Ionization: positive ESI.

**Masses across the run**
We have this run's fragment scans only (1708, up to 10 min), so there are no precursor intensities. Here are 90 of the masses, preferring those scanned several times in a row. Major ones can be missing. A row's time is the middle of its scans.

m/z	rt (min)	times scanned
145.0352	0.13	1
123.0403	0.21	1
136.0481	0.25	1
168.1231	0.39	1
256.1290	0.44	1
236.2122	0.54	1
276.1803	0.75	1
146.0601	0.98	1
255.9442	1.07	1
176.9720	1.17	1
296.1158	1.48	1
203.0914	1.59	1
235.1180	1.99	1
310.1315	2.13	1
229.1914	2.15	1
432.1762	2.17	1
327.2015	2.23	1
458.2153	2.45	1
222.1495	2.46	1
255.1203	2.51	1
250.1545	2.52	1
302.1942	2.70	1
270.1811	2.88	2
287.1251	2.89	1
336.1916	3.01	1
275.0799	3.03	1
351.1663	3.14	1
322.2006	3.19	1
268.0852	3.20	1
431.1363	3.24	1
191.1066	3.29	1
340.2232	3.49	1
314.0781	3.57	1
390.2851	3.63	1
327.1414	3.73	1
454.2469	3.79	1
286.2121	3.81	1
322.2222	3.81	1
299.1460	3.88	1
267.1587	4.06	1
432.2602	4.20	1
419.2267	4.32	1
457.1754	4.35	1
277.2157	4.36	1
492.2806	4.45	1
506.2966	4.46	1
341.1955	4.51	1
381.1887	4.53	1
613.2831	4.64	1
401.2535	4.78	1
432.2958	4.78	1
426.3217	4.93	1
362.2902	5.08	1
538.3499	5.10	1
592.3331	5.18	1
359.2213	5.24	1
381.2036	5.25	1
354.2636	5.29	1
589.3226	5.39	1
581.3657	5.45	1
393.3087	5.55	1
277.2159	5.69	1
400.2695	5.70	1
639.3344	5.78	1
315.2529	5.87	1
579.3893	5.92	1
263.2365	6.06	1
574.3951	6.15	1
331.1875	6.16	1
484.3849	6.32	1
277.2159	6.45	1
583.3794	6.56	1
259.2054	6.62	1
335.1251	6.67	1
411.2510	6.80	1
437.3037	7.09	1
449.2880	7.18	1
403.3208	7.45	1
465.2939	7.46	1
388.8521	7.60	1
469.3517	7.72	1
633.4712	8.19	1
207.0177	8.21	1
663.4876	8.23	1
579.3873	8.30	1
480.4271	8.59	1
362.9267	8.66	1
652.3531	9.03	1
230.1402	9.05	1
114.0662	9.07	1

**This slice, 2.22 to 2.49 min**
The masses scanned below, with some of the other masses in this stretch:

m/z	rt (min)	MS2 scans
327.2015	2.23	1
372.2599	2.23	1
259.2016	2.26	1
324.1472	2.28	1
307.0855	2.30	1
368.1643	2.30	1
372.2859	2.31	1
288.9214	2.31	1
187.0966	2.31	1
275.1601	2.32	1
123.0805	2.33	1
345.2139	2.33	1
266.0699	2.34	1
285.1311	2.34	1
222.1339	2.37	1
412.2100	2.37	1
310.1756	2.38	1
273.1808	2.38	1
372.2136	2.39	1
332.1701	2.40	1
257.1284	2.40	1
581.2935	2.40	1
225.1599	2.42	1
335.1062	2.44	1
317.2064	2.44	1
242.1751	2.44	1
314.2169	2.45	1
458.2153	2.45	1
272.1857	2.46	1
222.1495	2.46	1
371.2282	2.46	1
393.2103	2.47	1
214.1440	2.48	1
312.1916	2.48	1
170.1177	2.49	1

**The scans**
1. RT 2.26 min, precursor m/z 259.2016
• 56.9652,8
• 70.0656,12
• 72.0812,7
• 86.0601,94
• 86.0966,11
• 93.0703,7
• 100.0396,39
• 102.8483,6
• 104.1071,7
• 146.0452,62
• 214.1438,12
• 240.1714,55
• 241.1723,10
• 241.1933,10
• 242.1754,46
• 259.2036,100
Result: Losses from the precursor: NH3 to 242.1754, C2H7N to 214.1438. Fragments with one fitting formula: 104.1071 C5H14NO+, 100.0396 C4H6NO2+, 86.0966 C5H12N+, 86.0601 C4H8NO+, 72.0812 C4H10N+, 70.0656 C4H8N+. Formula: undetermined. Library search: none.

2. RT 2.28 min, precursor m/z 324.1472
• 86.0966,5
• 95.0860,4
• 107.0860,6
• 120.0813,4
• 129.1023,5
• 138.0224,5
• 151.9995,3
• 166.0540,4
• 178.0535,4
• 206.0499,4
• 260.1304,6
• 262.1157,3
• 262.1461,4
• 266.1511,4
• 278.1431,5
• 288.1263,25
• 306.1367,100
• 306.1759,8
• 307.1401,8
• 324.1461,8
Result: Best ion formula, uncertain: C16H23ClN3O2+.
Peak assignments: 324.1461 C16H23ClN3O2+ precursor; 306.1367 C16H21ClN3O+; 288.1263 C16H19ClN3+; 278.1431 C15H21ClN3+; 129.1023 C6H13N2O+; 107.0860 C8H11+; 86.0966 C5H12N+

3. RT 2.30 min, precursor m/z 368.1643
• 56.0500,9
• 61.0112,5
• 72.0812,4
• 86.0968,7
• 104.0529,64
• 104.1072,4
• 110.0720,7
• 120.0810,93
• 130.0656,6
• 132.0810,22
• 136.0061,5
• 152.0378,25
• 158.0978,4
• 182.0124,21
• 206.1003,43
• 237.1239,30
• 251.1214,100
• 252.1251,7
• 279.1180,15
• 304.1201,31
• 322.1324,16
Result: Likely formula C17H25N3O4S ([M+H]+, ion C17H26N3O4S+).
Peak assignments: 251.1214 C13H19N2OS+; 237.1239 C12H17N2O3+; 206.1003 C12H16NS+; 152.0378 C4H10NO3S+; 136.0061 C3H6NO3S+; 132.0810 C9H10N+; 130.0656 C9H8N+; 120.0810 C8H10N+; 110.0720 C5H8N3+; 104.1072 C5H14NO+; 104.0529 C4H10NS+; 86.0968 C5H12N+; 72.0812 C4H10N+; 61.0112 C2H5S+; 56.0500 C3H6N+
Structure candidates for C17H25N3O4S [M+H]+, most likely first: 0.47 Met-Phe-Ala, CSCCC(N)C(=O)NC(Cc1ccccc1)C(=O)NC(C)C(=O)O; 0.53 something else

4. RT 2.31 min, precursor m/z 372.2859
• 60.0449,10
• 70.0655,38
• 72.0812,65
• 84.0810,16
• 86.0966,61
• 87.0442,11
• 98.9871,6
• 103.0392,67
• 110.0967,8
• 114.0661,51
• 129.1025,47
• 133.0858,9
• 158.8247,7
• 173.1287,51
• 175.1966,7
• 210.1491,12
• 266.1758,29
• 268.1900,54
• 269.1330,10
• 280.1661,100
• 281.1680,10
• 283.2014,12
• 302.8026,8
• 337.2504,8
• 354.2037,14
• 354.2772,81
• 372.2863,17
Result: Losses from the precursor: H2O to 354.2772. Formula candidates: C19H38N3O4+, score 0.91. The first would be C19H37N3O4 as [M+H]+. If C19H38N3O4+: peaks explained: 354.2772 C19H36N3O3+, 337.2504 C19H33N2O3+, 283.2014 C15H27N2O3+, 268.1900 C15H26NO3+, 210.1491 C12H20NO2+, 173.1287 C8H17N2O2+, 129.1025 C6H13N2O+, 114.0661 C4H8N3O+, 110.0967 C7H12N+, 103.0392 C4H7O3+, 87.0442 C4H7O2+, 86.0966 C5H12N+, 84.0810 C5H10N+, 72.0812 C4H10N+, 70.0655 C4H8N+, 60.0449 C2H6NO+. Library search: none.

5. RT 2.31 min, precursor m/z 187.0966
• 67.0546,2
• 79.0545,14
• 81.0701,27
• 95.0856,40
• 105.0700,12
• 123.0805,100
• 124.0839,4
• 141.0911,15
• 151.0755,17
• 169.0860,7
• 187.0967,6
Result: Likely formula C9H14O4 ([M+H]+, ion C9H15O4+).
Peak assignments: 187.0967 C9H15O4+ precursor; 169.0860 C9H13O3+; 151.0755 C9H11O2+; 141.0911 C8H13O2+; 123.0805 C8H11O+; 105.0700 C8H9+; 95.0856 C7H11+; 81.0701 C6H9+; 79.0545 C6H7+

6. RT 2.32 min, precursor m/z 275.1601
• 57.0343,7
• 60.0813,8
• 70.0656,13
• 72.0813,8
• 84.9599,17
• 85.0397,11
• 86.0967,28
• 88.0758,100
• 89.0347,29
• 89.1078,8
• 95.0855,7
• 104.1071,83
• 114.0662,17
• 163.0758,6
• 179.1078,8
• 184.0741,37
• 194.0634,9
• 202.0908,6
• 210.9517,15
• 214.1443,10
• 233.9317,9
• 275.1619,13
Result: Fragments with one fitting formula: 114.0662 C4H8N3O+, 104.1071 C5H14NO+, 95.0855 C7H11+, 89.1078 C4H13N2+, 88.0758 C4H10NO+, 86.0967 C5H12N+, 85.0397 C3H5N2O+, 72.0813 C4H10N+, 70.0656 C4H8N+, 60.0813 C3H10N+, 57.0343 C3H5O+. Formula candidates: C12H23N2O5+, score 0.45. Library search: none.

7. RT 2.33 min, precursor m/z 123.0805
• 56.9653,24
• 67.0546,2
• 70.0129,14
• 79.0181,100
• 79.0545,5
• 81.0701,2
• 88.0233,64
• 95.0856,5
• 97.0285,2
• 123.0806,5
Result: Likely formula C8H10O ([M+H]+, ion C8H11O+). Much of the strong signal is not assigned to this ion.

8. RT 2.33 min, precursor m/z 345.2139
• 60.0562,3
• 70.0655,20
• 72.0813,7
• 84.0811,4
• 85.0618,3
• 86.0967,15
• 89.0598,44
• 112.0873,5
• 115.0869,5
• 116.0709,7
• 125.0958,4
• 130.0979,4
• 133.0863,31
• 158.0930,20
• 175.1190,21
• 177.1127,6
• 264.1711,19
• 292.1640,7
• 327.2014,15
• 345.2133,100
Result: Likely formula C15H28N4O5 ([M+H]+, ion C15H29N4O5+). This scan alone may not settle the call.
Peak assignments: 345.2133 C15H29N4O5+ precursor; 327.2014 C15H27N4O4+; 264.1711 C14H22N3O2+; 175.1190 C6H15N4O2+; 158.0930 C6H12N3O2+; 133.0863 C6H13O3+; 130.0979 C5H12N3O+; 125.0958 C8H13O+; 116.0709 C5H10NO2+; 115.0869 C5H11N2O+; 112.0873 C5H10N3+; 89.0598 C4H9O2+; 86.0967 C5H12N+; 84.0811 C5H10N+; 72.0813 C4H10N+; 70.0655 C4H8N+
Structure candidates for C15H28N4O5 [M+H]+, most likely first: 0.13 Val-Asn-Ile, CCC(C)C(NC(=O)C(CC(N)=O)NC(=O)C(N)C(C)C)C(=O)O; 0.03 Val-Asn-Leu, CC(C)CC(NC(=O)C(CC(N)=O)NC(=O)C(N)C(C)C)C(=O)O; 0.84 something else

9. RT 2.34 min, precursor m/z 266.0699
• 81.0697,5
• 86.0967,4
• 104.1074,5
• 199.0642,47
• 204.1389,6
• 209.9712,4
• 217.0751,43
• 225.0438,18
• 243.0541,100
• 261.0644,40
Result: Reads as metal adduct ion.

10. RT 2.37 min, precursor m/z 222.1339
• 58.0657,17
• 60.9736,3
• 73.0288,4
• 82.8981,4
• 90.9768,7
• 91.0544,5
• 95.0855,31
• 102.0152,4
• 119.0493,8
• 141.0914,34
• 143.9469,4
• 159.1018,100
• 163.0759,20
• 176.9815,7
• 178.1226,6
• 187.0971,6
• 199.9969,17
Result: Likely formula C9H16O5 ([M+NH4]+, ion C9H20NO5+).
Peak assignments: 187.0971 C9H15O4+; 159.1018 C8H15O3+; 141.0914 C8H13O2+; 119.0493 C8H7O+; 95.0855 C7H11+; 91.0544 C7H7+

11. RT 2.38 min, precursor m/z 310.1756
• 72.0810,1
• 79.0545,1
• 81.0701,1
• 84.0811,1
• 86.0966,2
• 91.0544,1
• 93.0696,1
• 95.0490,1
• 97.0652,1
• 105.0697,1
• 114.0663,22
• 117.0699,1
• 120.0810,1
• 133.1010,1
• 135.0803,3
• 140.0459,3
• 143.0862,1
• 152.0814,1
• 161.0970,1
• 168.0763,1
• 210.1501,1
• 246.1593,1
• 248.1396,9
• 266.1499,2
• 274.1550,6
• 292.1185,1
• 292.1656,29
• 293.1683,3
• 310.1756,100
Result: Likely formula C15H23N3O4 ([M+H]+, ion C15H24N3O4+).
Peak assignments: 310.1756 C15H24N3O4+ precursor; 292.1656 C15H22N3O3+; 274.1550 C15H20N3O2+; 266.1499 C13H20N3O3+; 248.1396 C13H18N3O2+; 246.1593 C14H20N3O+; 152.0814 C7H10N3O+; 140.0459 C5H6N3O2+; 135.0803 C9H11O+; 114.0663 C4H8N3O+; 86.0966 C5H12N+; 79.0545 C6H7+

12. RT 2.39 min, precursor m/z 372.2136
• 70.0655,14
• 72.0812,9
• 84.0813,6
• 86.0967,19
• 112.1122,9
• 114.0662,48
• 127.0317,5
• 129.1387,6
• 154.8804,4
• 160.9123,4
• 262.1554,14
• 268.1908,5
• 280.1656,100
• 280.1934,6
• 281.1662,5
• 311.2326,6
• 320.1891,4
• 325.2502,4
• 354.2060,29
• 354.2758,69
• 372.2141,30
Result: Fragments with one fitting formula: 129.1387 C7H17N2+, 114.0662 C4H8N3O+, 112.1122 C7H14N+, 86.0967 C5H12N+, 84.0813 C5H10N+, 72.0812 C4H10N+, 70.0655 C4H8N+. Formula: undetermined. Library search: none.

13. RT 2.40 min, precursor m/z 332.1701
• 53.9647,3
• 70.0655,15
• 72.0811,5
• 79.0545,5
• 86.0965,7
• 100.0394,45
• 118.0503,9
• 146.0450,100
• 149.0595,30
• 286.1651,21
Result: Likely formula C15H25NO7 ([M+H]+, ion C15H26NO7+).
Peak assignments: 286.1651 C14H24NO5+; 149.0595 C9H9O2+; 146.0450 C5H8NO4+; 118.0503 C4H8NO3+; 100.0394 C4H6NO2+; 86.0965 C5H12N+; 79.0545 C6H7+; 72.0811 C4H10N+; 70.0655 C4H8N+

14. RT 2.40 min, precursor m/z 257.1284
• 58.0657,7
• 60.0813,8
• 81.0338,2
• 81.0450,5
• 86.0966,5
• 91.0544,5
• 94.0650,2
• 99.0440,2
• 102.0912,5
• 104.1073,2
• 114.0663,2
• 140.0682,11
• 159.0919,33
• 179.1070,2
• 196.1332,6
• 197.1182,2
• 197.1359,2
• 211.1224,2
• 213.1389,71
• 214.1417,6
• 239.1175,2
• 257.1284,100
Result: The ion is C15H17N2O2+.
Peak assignments: 257.1284 C15H17N2O2+ precursor; 213.1389 C14H17N2+; 159.0919 C10H11N2+; 102.0912 C5H12NO+; 91.0544 C7H7+; 86.0966 C5H12N+; 81.0450 C4H5N2+; 60.0813 C3H10N+; 58.0657 C3H8N+

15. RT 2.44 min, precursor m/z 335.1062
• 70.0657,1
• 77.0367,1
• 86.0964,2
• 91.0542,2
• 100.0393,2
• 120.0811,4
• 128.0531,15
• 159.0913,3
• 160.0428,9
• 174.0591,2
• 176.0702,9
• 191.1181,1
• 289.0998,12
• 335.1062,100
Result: Tentative: Penicillin G (C16H18N2O4S, [M+H]+), c1ccccc1CC(=O)NC1C(=O)N2C1SC(C)(C)C2C(=O)O, or a close isomer.
Peak assignments: 335.1062 C16H19N2O4S+ precursor; 289.0998 C15H17N2O2S+; 176.0702 C10H10NO2+; 160.0428 C6H10NO2S+; 159.0913 C10H11N2+; 128.0531 C6H10NS+

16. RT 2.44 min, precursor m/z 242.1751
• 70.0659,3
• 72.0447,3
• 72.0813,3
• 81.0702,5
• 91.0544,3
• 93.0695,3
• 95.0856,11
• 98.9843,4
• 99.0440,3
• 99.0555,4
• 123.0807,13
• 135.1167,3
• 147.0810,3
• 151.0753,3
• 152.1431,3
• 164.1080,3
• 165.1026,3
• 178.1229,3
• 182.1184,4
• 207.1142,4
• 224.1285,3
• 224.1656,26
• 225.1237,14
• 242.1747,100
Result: Best ion formula, uncertain: C13H24NO3+.
Peak assignments: 242.1747 C13H24NO3+ precursor; 224.1656 C13H22NO2+; 182.1184 C10H16NO2+; 178.1229 C11H16NO+; 164.1080 C10H14NO+; 152.1431 C10H18N+; 147.0810 C10H11O+; 135.1167 C10H15+; 123.0807 C8H11O+; 99.0440 C5H7O2+; 95.0856 C7H11+; 93.0695 C7H9+; 91.0544 C7H7+; 81.0702 C6H9+; 72.0813 C4H10N+; 72.0447 C3H6NO+; 70.0659 C4H8N+

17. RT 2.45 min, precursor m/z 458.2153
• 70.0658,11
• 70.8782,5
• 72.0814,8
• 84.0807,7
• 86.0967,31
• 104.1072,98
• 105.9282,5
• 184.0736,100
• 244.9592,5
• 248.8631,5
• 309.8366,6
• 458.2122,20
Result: Tentatively the lipid LPC 10:1;O3 (C18H36NO10P, [M+H]+).
Peak assignments: 458.2122 C18H37NO10P+ precursor; 184.0736 C5H15NO4P+; 104.1072 C5H14NO+; 86.0967 C5H12N+; 84.0807 C5H10N+; 72.0814 C4H10N+; 70.0658 C4H8N+

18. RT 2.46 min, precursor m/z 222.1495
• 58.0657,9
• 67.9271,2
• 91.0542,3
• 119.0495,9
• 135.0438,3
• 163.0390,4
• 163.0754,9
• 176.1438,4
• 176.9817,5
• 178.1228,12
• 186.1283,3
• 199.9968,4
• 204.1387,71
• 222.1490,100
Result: The ion is C13H20NO2+.
Peak assignments: 222.1490 C13H20NO2+ precursor; 204.1387 C13H18NO+; 178.1228 C11H16NO+; 176.1438 C12H18N+; 163.0754 C10H11O2+; 135.0438 C8H7O2+; 119.0495 C8H7O+; 91.0542 C7H7+; 58.0657 C3H8N+

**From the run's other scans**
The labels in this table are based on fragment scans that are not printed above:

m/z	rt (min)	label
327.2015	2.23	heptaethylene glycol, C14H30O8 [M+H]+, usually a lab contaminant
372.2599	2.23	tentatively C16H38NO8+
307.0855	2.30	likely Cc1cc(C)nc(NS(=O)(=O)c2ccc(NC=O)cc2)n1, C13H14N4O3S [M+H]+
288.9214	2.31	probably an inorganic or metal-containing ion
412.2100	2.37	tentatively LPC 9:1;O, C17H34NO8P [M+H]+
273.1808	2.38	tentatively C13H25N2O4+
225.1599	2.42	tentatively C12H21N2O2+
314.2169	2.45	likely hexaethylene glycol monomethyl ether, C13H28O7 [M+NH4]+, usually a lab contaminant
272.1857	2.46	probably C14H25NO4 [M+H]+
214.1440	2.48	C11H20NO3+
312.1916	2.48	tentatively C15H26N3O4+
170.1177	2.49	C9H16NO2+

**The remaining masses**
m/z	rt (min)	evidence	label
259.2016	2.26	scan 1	not assigned
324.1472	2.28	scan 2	tentatively C16H23ClN3O2+
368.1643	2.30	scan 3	probably C17H25N3O4S [M+H]+
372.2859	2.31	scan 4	not assigned
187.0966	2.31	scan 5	probably C9H14O4 [M+H]+
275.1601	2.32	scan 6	not assigned
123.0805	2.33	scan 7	probably C8H10O [M+H]+ (the spectrum may be mixed)
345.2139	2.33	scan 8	probably C15H28N4O5 [M+H]+
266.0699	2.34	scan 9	probably a metal adduct ion
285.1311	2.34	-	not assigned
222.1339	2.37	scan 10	probably C9H16O5 [M+NH4]+
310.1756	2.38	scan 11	probably C15H23N3O4 [M+H]+
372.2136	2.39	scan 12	not assigned
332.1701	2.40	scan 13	probably C15H25NO7 [M+H]+
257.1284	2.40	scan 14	C15H17N2O2+
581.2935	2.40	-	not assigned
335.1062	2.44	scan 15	tentatively Penicillin G or an isomer, C16H18N2O4S [M+H]+
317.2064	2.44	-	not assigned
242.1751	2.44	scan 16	tentatively C13H24NO3+
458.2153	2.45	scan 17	tentatively LPC 10:1;O3, C18H36NO10P [M+H]+
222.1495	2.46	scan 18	C13H20NO2+
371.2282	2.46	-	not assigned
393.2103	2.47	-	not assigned